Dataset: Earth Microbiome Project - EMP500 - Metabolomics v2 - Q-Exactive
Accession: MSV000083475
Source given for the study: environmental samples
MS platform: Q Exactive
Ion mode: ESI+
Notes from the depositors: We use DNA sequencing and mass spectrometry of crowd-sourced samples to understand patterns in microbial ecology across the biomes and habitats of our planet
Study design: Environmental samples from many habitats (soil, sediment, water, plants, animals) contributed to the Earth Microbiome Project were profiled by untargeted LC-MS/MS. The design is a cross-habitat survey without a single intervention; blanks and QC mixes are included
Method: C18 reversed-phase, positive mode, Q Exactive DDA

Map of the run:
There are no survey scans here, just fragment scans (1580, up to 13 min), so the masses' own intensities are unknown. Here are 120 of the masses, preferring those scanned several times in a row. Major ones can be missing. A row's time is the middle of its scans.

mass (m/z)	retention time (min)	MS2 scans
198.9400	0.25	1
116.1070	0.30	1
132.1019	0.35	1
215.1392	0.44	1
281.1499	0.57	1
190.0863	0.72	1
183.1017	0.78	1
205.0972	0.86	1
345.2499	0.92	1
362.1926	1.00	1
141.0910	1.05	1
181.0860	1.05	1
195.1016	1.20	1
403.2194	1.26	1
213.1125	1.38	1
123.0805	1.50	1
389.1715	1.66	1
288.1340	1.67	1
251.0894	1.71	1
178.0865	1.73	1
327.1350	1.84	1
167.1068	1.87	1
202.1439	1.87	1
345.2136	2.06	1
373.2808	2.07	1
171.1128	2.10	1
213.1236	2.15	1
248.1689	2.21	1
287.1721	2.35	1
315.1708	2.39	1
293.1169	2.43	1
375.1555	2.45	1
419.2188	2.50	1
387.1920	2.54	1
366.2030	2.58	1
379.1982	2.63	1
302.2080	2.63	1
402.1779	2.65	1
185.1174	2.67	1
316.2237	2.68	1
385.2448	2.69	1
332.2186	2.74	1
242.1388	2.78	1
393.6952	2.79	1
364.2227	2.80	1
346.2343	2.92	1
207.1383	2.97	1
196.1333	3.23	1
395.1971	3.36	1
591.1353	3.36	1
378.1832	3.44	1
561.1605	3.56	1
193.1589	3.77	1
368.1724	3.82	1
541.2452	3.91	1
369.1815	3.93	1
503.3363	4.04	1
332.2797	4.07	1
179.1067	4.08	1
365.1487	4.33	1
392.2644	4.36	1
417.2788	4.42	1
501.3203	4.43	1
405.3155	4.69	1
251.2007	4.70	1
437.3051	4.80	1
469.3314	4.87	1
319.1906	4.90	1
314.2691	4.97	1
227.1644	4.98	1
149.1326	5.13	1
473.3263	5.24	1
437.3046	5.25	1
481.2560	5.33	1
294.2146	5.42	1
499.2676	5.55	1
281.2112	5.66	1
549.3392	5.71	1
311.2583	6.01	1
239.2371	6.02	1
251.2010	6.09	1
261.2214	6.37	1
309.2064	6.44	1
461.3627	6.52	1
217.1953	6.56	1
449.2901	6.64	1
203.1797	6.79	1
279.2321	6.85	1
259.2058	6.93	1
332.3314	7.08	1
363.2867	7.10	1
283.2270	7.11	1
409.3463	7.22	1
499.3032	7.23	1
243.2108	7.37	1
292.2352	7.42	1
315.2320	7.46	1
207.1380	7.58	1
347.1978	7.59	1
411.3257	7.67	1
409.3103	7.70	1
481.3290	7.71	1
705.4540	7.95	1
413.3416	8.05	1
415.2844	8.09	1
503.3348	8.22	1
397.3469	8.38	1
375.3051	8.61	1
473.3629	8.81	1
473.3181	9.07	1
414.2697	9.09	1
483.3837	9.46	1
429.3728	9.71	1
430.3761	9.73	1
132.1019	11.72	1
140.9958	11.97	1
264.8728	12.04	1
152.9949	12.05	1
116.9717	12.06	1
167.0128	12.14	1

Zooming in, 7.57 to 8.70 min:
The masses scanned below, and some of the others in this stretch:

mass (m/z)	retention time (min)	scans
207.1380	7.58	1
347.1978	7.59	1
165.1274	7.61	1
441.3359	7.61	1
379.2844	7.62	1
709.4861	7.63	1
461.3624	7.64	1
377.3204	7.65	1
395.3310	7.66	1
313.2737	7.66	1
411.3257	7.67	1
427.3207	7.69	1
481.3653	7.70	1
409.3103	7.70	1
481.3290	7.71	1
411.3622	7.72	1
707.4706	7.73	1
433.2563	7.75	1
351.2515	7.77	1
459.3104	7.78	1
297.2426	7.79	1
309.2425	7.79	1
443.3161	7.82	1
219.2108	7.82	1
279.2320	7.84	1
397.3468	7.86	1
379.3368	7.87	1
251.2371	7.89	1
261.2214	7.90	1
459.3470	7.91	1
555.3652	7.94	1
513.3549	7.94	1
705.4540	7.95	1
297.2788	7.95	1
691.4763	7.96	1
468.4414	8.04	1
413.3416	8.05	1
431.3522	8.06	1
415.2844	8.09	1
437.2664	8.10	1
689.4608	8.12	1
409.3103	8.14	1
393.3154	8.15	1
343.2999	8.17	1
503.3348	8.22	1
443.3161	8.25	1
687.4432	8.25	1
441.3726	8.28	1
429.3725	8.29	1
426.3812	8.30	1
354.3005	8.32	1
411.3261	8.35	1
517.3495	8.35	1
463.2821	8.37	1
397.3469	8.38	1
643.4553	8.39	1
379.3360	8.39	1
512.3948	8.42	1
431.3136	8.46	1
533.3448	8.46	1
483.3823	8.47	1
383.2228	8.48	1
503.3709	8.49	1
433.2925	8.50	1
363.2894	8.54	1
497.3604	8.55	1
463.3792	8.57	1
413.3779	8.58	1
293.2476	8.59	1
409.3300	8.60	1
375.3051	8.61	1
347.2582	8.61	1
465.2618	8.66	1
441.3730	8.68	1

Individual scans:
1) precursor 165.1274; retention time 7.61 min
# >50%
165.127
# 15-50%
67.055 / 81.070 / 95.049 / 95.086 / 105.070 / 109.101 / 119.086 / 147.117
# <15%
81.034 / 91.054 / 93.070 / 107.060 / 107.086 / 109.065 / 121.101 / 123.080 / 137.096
The ion is C11H17O+. (p = 1.00).
Peaks:
  67.055 C5H7+ loss of C6H10O
  81.034 C5H5O+ loss of C6H12
  81.070 C6H9+ loss of C5H8O
  91.054 C7H7+ loss of C4H10O
  93.070 C7H9+ loss of C4H8O
  95.049 C6H7O+ loss of C5H10
  95.086 C7H11+ loss of C4H6O
  105.070 C8H9+ loss of C3H8O
  107.086 C8H11+ loss of C3H6O
  109.065 C7H9O+ loss of C4H8
  109.101 C8H13+ loss of C3H4O
  119.086 C9H11+ loss of C2H6O
  123.080 C8H11O+ loss of C3H6
  137.096 C9H13O+ loss of C2H4
  165.127 C11H17O+ precursor

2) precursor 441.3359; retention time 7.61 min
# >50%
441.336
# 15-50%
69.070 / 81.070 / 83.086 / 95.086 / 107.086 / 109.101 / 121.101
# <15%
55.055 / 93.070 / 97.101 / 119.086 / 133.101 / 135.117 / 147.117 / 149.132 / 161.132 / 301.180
The ion is C29H45O3+. (p = 0.99).
Peaks:
  55.055 C4H7+
  69.070 C5H9+
  81.070 C6H9+
  83.086 C6H11+
  93.070 C7H9+
  95.086 C7H11+
  97.101 C7H13+
  107.086 C8H11+
  109.101 C8H13+
  119.086 C9H11+
  149.132 C11H17+
  161.132 C12H17+
  301.180 C19H25O3+
  441.336 C29H45O3+ precursor

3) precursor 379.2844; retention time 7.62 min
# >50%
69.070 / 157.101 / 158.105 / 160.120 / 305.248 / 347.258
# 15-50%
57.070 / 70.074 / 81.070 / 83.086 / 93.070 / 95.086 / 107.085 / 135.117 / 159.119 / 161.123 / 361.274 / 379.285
The ion is C23H39O4+. (p = 0.98).
Chance of each structure for C23H38O4 [M+H]+:
  10% Meteneprost, C=C1CC(O)C(C=CC(O)C(C)(C)CCCC)C1CC=CCCCC(=O)O
  5% Trimoprostil, CCCCC(C)(C)C(O)C=CC1C(C)CC(=O)C1CC=CCCCC(=O)O
  85% not listed
Peaks:
  57.070 C4H9+
  69.070 C5H9+
  81.070 C6H9+
  83.086 C6H11+
  93.070 C7H9+
  95.086 C7H11+
  107.085 C8H11+
  157.101 C12H13+
  305.248 C20H33O2+ loss of C3H6O2
  347.258 C22H35O3+ loss of CH4O
  361.274 C23H37O3+ loss of H2O
  379.285 C23H39O4+ precursor

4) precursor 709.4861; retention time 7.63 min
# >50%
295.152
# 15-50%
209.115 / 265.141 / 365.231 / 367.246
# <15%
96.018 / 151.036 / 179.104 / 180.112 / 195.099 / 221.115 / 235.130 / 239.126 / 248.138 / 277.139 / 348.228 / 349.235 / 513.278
Tentative formulas, best first: C38H70NaO10+, score 0.19.

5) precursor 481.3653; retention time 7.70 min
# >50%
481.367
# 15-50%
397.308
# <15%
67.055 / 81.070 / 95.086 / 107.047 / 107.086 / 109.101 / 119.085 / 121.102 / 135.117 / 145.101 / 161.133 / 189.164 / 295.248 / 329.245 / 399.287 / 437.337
By mass alone: 161.133 C12H17+, 119.085 C9H11+, 109.101 C8H13+, 107.086 C8H11+, 95.086 C7H11+, 81.070 C6H9+, 67.055 C5H7+. Tentative formulas, best first: C30H50NaO3+, score 0.26.

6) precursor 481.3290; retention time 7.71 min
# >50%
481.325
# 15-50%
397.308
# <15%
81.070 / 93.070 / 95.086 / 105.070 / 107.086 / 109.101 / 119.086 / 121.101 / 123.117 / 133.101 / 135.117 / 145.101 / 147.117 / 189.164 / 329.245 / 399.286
By mass alone: 145.101 C11H13+, 123.117 C9H15+, 119.086 C9H11+, 109.101 C8H13+, 107.086 C8H11+, 105.070 C8H9+, 95.086 C7H11+, 93.070 C7H9+, 81.070 C6H9+. Tentative formulas, best first: C29H46NaO4+, score 0.14.

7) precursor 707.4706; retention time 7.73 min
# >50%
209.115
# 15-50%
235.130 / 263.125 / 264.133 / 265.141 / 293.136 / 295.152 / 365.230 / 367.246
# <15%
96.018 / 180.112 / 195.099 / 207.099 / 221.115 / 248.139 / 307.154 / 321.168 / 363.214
Tentative formulas, best first: C38H68NaO10+, score 0.11.

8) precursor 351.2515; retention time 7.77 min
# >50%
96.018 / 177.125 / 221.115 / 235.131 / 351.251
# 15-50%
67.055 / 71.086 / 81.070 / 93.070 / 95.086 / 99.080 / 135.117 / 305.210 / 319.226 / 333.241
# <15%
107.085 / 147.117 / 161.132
Losses from the precursor: H2O to 333.241, CH4O to 319.226, C2H6O to 305.210. By mass alone: 161.132 C12H17+, 107.085 C8H11+, 99.080 C6H11O+, 95.086 C7H11+, 93.070 C7H9+, 81.070 C6H9+, 71.086 C5H11+, 67.055 C5H7+. Tentative formulas, best first: C19H36NaO4+, score 0.09.

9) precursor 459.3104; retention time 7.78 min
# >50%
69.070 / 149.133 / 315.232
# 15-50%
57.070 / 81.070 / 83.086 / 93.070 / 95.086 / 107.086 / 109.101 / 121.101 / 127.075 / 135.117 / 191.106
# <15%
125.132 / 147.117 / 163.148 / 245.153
Tentatively Chaxine B, CC(C)C(C)C=CC(C)C1CCC2C(=CC(=O)OC3(C)CCC(O)CC3=O)C(=O)CCC21C or a related isomer (C28H42O5, [M+H]+). (p = 0.51).
Chance of each structure for C28H42O5 [M+H]+:
  41% Chaxine B, CC(C)C(C)C=CC(C)C1CCC2C(=CC(=O)OC3(C)CCC(O)CC3=O)C(=O)CCC21C
  16% CC(C)C(C)C=CC(C)C1CCC2C(=CC(=O)OC3CCC(C)(O)C(=O)C3)C(=O)CCC21C
  43% not listed
Peaks:
  57.070 C4H9+
  69.070 C5H9+
  81.070 C6H9+
  83.086 C6H11+
  93.070 C7H9+
  95.086 C7H11+
  107.086 C8H11+
  109.101 C8H13+
  125.132 C9H17+
  127.075 C7H11O2+
  149.133 C11H17+
  163.148 C12H19+
  191.106 C12H15O2+
  245.153 C16H21O2+
  315.232 C21H31O2+

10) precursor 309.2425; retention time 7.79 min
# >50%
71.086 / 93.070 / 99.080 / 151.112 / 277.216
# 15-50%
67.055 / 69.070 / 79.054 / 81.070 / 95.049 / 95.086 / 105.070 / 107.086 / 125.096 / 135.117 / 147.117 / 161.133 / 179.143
Likely the lipid FA 18:3;O methyl ester (C19H32O3, [M+H]+). (p = 0.75).
Peaks:
  67.055 C5H7+
  69.070 C5H9+
  71.086 C5H11+
  79.054 C6H7+
  81.070 C6H9+
  93.070 C7H9+
  95.049 C6H7O+
  95.086 C7H11+
  99.080 C6H11O+
  105.070 C8H9+
  107.086 C8H11+
  125.096 C8H13O+
  151.112 C10H15O+
  161.133 C12H17+
  179.143 C12H19O+
  277.216 C18H29O2+ loss of CH4O

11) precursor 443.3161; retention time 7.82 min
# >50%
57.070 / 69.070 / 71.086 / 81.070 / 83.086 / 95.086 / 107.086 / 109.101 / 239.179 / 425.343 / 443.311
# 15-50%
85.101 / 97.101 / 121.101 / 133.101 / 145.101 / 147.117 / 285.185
Tentative formulas, best first: C28H43O4+, score 0.86. Under C28H43O4+: peaks explained: 285.185 C19H25O2+, 239.179 C18H23+, 145.101 C11H13+, 109.101 C8H13+, 107.086 C8H11+, 97.101 C7H13+, 95.086 C7H11+, 85.101 C6H13+, 83.086 C6H11+, 81.070 C6H9+, 71.086 C5H11+, 69.070 C5H9+, 57.070 C4H9+.

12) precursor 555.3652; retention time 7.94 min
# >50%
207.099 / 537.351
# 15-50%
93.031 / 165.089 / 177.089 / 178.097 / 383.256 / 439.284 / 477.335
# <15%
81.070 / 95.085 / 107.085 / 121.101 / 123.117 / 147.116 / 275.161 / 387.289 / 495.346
By mass alone: 123.117 C9H15+, 107.085 C8H11+, 95.085 C7H11+, 81.070 C6H9+.

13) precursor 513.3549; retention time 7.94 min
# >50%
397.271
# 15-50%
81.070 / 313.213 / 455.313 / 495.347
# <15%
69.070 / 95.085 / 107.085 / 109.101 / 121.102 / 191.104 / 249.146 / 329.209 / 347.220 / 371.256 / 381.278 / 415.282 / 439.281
Ion C30H50NaO5+, likely [M+Na]+ of C30H50O5; structure open. (p = 0.82).
Peaks:
  69.070 C5H9+
  81.070 C6H9+
  95.085 C7H11+
  107.085 C8H11+
  109.101 C8H13+
  191.104 C10H16NaO2+
  249.146 C13H22NaO3+
  313.213 C19H30NaO2+
  329.209 C19H30NaO3+
  347.220 C19H32NaO4+
  371.256 C22H36NaO3+
  381.278 C24H38NaO2+
  397.271 C24H38NaO3+
  415.282 C24H40NaO4+ loss of C6H10O
  439.281 C26H40NaO4+ loss of C4H10O
  455.313 C27H44NaO4+ loss of C3H6O

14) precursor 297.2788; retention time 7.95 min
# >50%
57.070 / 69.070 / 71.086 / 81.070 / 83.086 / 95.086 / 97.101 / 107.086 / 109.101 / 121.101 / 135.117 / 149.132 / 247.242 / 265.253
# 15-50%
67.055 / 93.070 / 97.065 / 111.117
A weak lead: FA 18:1 methyl ester, C19H36O2, [M+H]+. (p = 0.65).
Peaks:
  57.070 C4H9+
  67.055 C5H7+
  69.070 C5H9+
  71.086 C5H11+
  81.070 C6H9+
  83.086 C6H11+
  93.070 C7H9+
  95.086 C7H11+
  97.065 C6H9O+
  97.101 C7H13+
  107.086 C8H11+
  109.101 C8H13+
  111.117 C8H15+
  149.132 C11H17+
  247.242 C18H31+
  265.253 C18H33O+ loss of CH4O

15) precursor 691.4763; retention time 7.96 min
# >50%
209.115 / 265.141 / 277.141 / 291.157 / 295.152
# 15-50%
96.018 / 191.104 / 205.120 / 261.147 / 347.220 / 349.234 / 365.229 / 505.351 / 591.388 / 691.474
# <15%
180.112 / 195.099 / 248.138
Tentative formulas, best first: C38H68NaO9+, score 0.11.

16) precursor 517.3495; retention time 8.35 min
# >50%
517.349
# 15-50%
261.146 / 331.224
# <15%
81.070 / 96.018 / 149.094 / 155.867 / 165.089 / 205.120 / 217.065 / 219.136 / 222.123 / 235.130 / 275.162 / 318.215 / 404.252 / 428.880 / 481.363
Ion C29H50NaO6+, likely [M+Na]+ of C29H50O6; structure open. This ion alone may not settle the call. (p = 0.77).
Peaks:
  81.070 C6H9+
  149.094 C8H14NaO+
  165.089 C8H14NaO2+
  205.120 C11H18NaO2+
  219.136 C12H20NaO2+
  235.130 C12H20NaO3+
  261.146 C14H22NaO3+
  275.162 C15H24NaO3+
  331.224 C19H32NaO3+
  404.252 C22H37NaO5+•
  517.349 C29H50NaO6+ precursor

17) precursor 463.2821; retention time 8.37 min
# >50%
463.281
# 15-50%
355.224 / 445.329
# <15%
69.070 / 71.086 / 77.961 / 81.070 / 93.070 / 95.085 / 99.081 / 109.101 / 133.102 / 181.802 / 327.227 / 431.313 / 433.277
Tentative composition C28H40NaO4+. This scan alone may not settle the call.

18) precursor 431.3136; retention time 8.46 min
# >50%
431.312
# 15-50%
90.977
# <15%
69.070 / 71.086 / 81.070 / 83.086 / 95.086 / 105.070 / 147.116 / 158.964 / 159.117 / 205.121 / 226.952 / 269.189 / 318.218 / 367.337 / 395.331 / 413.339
Tentative composition C25H44NaO4+. This ion alone may not settle the call. (p = 0.72).
Peaks:
  69.070 C5H9+
  71.086 C5H11+
  81.070 C6H9+
  83.086 C6H11+
  95.086 C7H11+
  105.070 C8H9+
  159.117 C12H15+
  205.121 C11H18NaO2+
  431.312 C25H44NaO4+ precursor

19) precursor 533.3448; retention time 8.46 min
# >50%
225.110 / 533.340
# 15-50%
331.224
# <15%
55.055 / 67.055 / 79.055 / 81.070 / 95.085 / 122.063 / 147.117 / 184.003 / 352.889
By mass alone: 95.085 C7H11+, 81.070 C6H9+, 67.055 C5H7+.

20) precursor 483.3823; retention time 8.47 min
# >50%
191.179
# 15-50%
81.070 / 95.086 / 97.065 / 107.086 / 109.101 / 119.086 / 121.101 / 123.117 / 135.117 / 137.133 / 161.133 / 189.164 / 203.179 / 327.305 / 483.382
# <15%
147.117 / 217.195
Ion C32H51O3+, likely [M+H]+ of C32H50O3; structure open. (p = 0.87).
Peaks:
  81.070 C6H9+
  95.086 C7H11+
  97.065 C6H9O+
  107.086 C8H11+
  109.101 C8H13+
  119.086 C9H11+
  123.117 C9H15+
  137.133 C10H17+
  161.133 C12H17+
  189.164 C14H21+
  191.179 C14H23+
  203.179 C15H23+
  217.195 C16H25+
  327.305 C24H39+
  483.382 C32H51O3+ precursor

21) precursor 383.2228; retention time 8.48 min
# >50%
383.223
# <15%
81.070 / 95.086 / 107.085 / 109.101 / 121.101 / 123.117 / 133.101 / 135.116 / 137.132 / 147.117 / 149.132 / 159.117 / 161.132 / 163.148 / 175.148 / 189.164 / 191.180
Tentatively methyl 3-(3-dodecoxy-3-oxopropyl)sulfanylpropanoate, CCCCCCCCCCCCOC(=O)CCSCCC(=O)OC or a related isomer (C19H36O4S, [M+Na]+). This ion alone may not settle the call. (p = 0.61).
Peaks:
  81.070 C6H9+
  95.086 C7H11+
  107.085 C8H11+
  109.101 C8H13+
  123.117 C9H15+
  137.132 C10H17+
  149.132 C11H17+
  159.117 C12H15+
  161.132 C12H17+
  163.148 C12H19+
  175.148 C13H19+
  189.164 C14H21+
  191.180 C14H23+
  383.223 C19H36NaO4S+ precursor

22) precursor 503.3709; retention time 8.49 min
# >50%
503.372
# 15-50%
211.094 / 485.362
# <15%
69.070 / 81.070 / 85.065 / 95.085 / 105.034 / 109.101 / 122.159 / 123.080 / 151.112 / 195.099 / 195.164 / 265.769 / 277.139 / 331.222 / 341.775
By mass alone: 151.112 C10H15O+, 123.080 C8H11O+, 109.101 C8H13+, 95.085 C7H11+, 85.065 C5H9O+, 81.070 C6H9+, 69.070 C5H9+.

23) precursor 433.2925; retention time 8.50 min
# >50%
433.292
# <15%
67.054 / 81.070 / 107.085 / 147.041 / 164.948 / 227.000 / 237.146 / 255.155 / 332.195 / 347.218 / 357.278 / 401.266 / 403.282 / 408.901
Losses from the precursor: CH2O to 403.282, CH4O to 401.266. By mass alone: 107.085 C8H11+, 81.070 C6H9+, 67.054 C5H7+. Tentative formulas, best first: C24H42NaO5+, score 0.25.

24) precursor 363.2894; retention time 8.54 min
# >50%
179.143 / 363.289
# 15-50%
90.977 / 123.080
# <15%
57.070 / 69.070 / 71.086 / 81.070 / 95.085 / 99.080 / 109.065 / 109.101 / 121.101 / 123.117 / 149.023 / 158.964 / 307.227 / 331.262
Tentatively methyl 11-(3,4-dimethyl-5-pentylfuran-2-yl)undec-10-enoate, CCCCCc1oc(C=CCCCCCCCCC(=O)OC)c(C)c1C or a related isomer (C23H38O3, [M+H]+). (p = 0.52). Class: Fatty Acyls.
Chance of each structure for C23H38O3 [M+H]+:
  35% methyl 11-(3,4-dimethyl-5-pentylfuran-2-yl)undec-10-enoate, CCCCCc1oc(C=CCCCCCCCCC(=O)OC)c(C)c1C
  65% not listed
Peaks:
  57.070 C4H9+
  69.070 C5H9+
  71.086 C5H11+
  81.070 C6H9+
  95.085 C7H11+
  99.080 C6H11O+
  109.065 C7H9O+
  109.101 C8H13+
  123.080 C8H11O+
  123.117 C9H15+
  179.143 C12H19O+
  307.227 C19H31O3+ loss of C4H8
  331.262 C22H35O2+ loss of CH4O
  363.289 C23H39O3+ precursor

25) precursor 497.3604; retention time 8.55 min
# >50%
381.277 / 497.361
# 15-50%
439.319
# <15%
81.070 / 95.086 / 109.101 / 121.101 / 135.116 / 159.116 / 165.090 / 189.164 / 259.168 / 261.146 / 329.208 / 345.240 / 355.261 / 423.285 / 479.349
Tentative composition C30H50NaO4+. (p = 0.55).
Peaks:
  81.070 C6H9+
  95.086 C7H11+
  109.101 C8H13+
  189.164 C14H21+
  261.146 C14H22NaO3+
  345.240 C20H34NaO3+
  355.261 C22H36NaO2+
  381.277 C24H38NaO2+
  439.319 C27H44NaO3+ loss of C3H6O
  479.349 C30H48NaO3+ loss of H2O
  497.361 C30H50NaO4+ precursor

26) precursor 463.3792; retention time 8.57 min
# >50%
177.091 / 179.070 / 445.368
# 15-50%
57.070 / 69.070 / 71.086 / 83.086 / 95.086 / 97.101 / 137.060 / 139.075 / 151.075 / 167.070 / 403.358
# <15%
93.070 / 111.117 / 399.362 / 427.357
Ion C29H51O4+, likely [M+H]+ of C29H50O4; structure open. (p = 0.85).
Chance of each structure for C29H50O4 [M+H]+:
  12% CC1=C(C)C(=O)C2(CCC(C)(O)CCCC(C)CCCC(C)CCCC(C)C)OC2(C)C1=O
  8% Alpha-Tocospiro A, CC(=O)C1(O)C(C)=C(C)C(=O)C12CCC(C)(CCCC(C)CCCC(C)CCCC(C)C)O2
  8% CC1=C(CCC(C)(O)CCCC(C)CCCC(C)CCCC(C)C)C(=O)C2(C)OC2(C)C1=O
  6% CC(=O)C12OC(C)(CCCC(C)CCCC(C)CCCC(C)C)CCC1(O)C(=O)C(C)=C2C
  4% CC1=C(C)C(=O)C2(CCC(C)(CCCC(C)CCCC(C)CCCC(C)C)O2)C(C)(O)C1=O
  62% not listed
Peaks:
  57.070 C4H9+
  69.070 C5H9+
  71.086 C5H11+
  83.086 C6H11+
  93.070 C7H9+
  95.086 C7H11+
  97.101 C7H13+
  111.117 C8H15+
  137.060 C8H9O2+
  139.075 C8H11O2+
  151.075 C9H11O2+
  167.070 C9H11O3+
  177.091 C11H13O2+
  179.070 C10H11O3+
  399.362 C28H47O+ loss of CH2O2 + H2O
  403.358 C27H47O2+ loss of C2H4O2
  427.357 C29H47O2+ loss of 2 H2O
  445.368 C29H49O3+ loss of H2O

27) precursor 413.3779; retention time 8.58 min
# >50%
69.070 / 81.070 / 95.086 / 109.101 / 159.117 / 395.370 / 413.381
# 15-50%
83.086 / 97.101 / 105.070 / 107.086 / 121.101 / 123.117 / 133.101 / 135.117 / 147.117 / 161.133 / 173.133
The ion is C29H49O+. (p = 1.00). Class: Steroids and steroid derivatives.
Peaks:
  69.070 C5H9+
  81.070 C6H9+
  83.086 C6H11+
  95.086 C7H11+
  97.101 C7H13+
  105.070 C8H9+
  107.086 C8H11+
  109.101 C8H13+
  123.117 C9H15+
  159.117 C12H15+
  161.133 C12H17+
  173.133 C13H17+
  413.381 C29H49O+ precursor

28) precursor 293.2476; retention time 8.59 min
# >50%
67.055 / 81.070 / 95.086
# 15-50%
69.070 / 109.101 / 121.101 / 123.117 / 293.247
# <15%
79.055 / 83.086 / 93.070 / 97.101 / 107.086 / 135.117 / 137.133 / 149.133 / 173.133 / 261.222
A weak lead: FA 18:3 methyl ester, C19H32O2, [M+H]+. (p = 0.59).
Peaks:
  67.055 C5H7+
  69.070 C5H9+
  79.055 C6H7+
  81.070 C6H9+
  83.086 C6H11+
  93.070 C7H9+
  95.086 C7H11+
  97.101 C7H13+
  107.086 C8H11+
  109.101 C8H13+
  123.117 C9H15+
  137.133 C10H17+
  149.133 C11H17+
  261.222 C18H29O+ loss of CH4O
  293.247 C19H33O2+ precursor

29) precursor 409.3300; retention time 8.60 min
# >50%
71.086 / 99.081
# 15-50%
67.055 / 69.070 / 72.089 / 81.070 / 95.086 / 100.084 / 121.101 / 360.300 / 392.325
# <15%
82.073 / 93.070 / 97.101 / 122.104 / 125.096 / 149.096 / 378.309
Tentative composition C25H45O4+. This scan alone may not settle the call. (p = 0.83).
Peaks:
  67.055 C5H7+
  69.070 C5H9+
  71.086 C5H11+
  81.070 C6H9+
  93.070 C7H9+
  95.086 C7H11+
  97.101 C7H13+
  99.081 C6H11O+
  125.096 C8H13O+
  149.096 C10H13O+

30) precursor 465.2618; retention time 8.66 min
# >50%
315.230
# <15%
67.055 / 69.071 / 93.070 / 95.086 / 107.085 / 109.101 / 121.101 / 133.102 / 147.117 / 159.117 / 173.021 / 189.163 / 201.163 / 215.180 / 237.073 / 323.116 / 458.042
By mass alone: 159.117 C12H15+, 109.101 C8H13+, 107.085 C8H11+, 95.086 C7H11+, 93.070 C7H9+.

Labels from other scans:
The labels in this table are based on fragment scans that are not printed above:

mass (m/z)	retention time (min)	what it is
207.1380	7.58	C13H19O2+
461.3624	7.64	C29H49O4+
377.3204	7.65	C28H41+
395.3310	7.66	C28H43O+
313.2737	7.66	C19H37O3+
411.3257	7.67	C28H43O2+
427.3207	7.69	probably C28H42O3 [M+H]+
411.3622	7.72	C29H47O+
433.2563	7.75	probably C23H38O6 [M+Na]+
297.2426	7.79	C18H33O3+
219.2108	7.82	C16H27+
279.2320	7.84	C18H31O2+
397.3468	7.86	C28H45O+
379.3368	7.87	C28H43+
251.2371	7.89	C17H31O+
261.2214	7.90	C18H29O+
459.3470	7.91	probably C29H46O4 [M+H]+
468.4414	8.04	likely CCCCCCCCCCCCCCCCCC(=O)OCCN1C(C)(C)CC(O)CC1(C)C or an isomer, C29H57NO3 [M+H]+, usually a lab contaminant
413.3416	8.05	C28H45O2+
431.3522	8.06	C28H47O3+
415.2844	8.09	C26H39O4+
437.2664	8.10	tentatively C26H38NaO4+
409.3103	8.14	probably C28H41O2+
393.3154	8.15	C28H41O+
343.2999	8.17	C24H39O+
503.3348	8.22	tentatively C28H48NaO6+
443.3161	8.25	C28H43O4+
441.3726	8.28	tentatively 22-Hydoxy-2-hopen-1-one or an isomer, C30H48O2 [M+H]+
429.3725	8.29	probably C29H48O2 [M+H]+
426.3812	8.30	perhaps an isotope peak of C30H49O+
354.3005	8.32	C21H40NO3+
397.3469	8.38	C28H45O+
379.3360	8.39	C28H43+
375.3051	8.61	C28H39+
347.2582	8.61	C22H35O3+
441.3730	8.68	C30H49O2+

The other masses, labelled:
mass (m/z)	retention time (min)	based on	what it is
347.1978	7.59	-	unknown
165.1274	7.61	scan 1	C11H17O+
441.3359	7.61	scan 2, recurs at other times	C29H45O3+ (perhaps background, or a peak's tail)
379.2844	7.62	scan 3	C23H39O4+
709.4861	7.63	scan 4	unknown
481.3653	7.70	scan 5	unknown
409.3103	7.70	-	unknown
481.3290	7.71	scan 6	unknown
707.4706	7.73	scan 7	unknown
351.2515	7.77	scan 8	unknown
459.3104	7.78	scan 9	tentatively Chaxine B or an isomer, C28H42O5 [M+H]+
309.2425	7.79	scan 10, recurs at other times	likely FA 18:3;O methyl ester, C19H32O3 [M+H]+ (perhaps background, or a peak's tail)
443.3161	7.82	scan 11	unknown
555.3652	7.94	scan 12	unknown
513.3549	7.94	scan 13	probably C30H50O5 [M+Na]+
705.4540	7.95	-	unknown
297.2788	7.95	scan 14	tentatively FA 18:1 methyl ester, C19H36O2 [M+H]+
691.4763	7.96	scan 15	unknown
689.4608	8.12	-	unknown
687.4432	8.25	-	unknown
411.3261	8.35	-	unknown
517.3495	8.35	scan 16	probably C29H50O6 [M+Na]+
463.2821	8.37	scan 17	tentatively C28H40NaO4+
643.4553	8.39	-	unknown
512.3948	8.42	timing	probably [M+NH4]+ of the molecule that gives 517.3495 (C29H50O6)
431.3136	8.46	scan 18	tentatively C25H44NaO4+
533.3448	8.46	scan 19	unknown
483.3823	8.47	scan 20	probably C32H50O3 [M+H]+
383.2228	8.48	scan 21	tentatively methyl 3-(3-dodecoxy-3-oxopropyl)sulfanylpropanoate or an isomer, C19H36O4S [M+Na]+, usually a lab contaminant
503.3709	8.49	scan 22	unknown
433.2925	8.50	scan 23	unknown
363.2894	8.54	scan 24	tentatively methyl 11-(3,4-dimethyl-5-pentylfuran-2-yl)undec-10-enoate or an isomer, C23H38O3 [M+H]+
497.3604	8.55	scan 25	tentatively C30H50NaO4+
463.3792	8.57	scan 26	probably C29H50O4 [M+H]+
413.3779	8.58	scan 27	C29H49O+
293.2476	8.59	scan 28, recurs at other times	tentatively FA 18:3 methyl ester, C19H32O2 [M+H]+ (perhaps background, or a peak's tail)
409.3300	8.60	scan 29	tentatively C25H45O4+
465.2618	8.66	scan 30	unknown

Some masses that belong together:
- At 8.35 min, 2 masses probably come from one molecule, C29H50O6: 517.3495 [M+Na]+ and 512.3948 [M+NH4]+.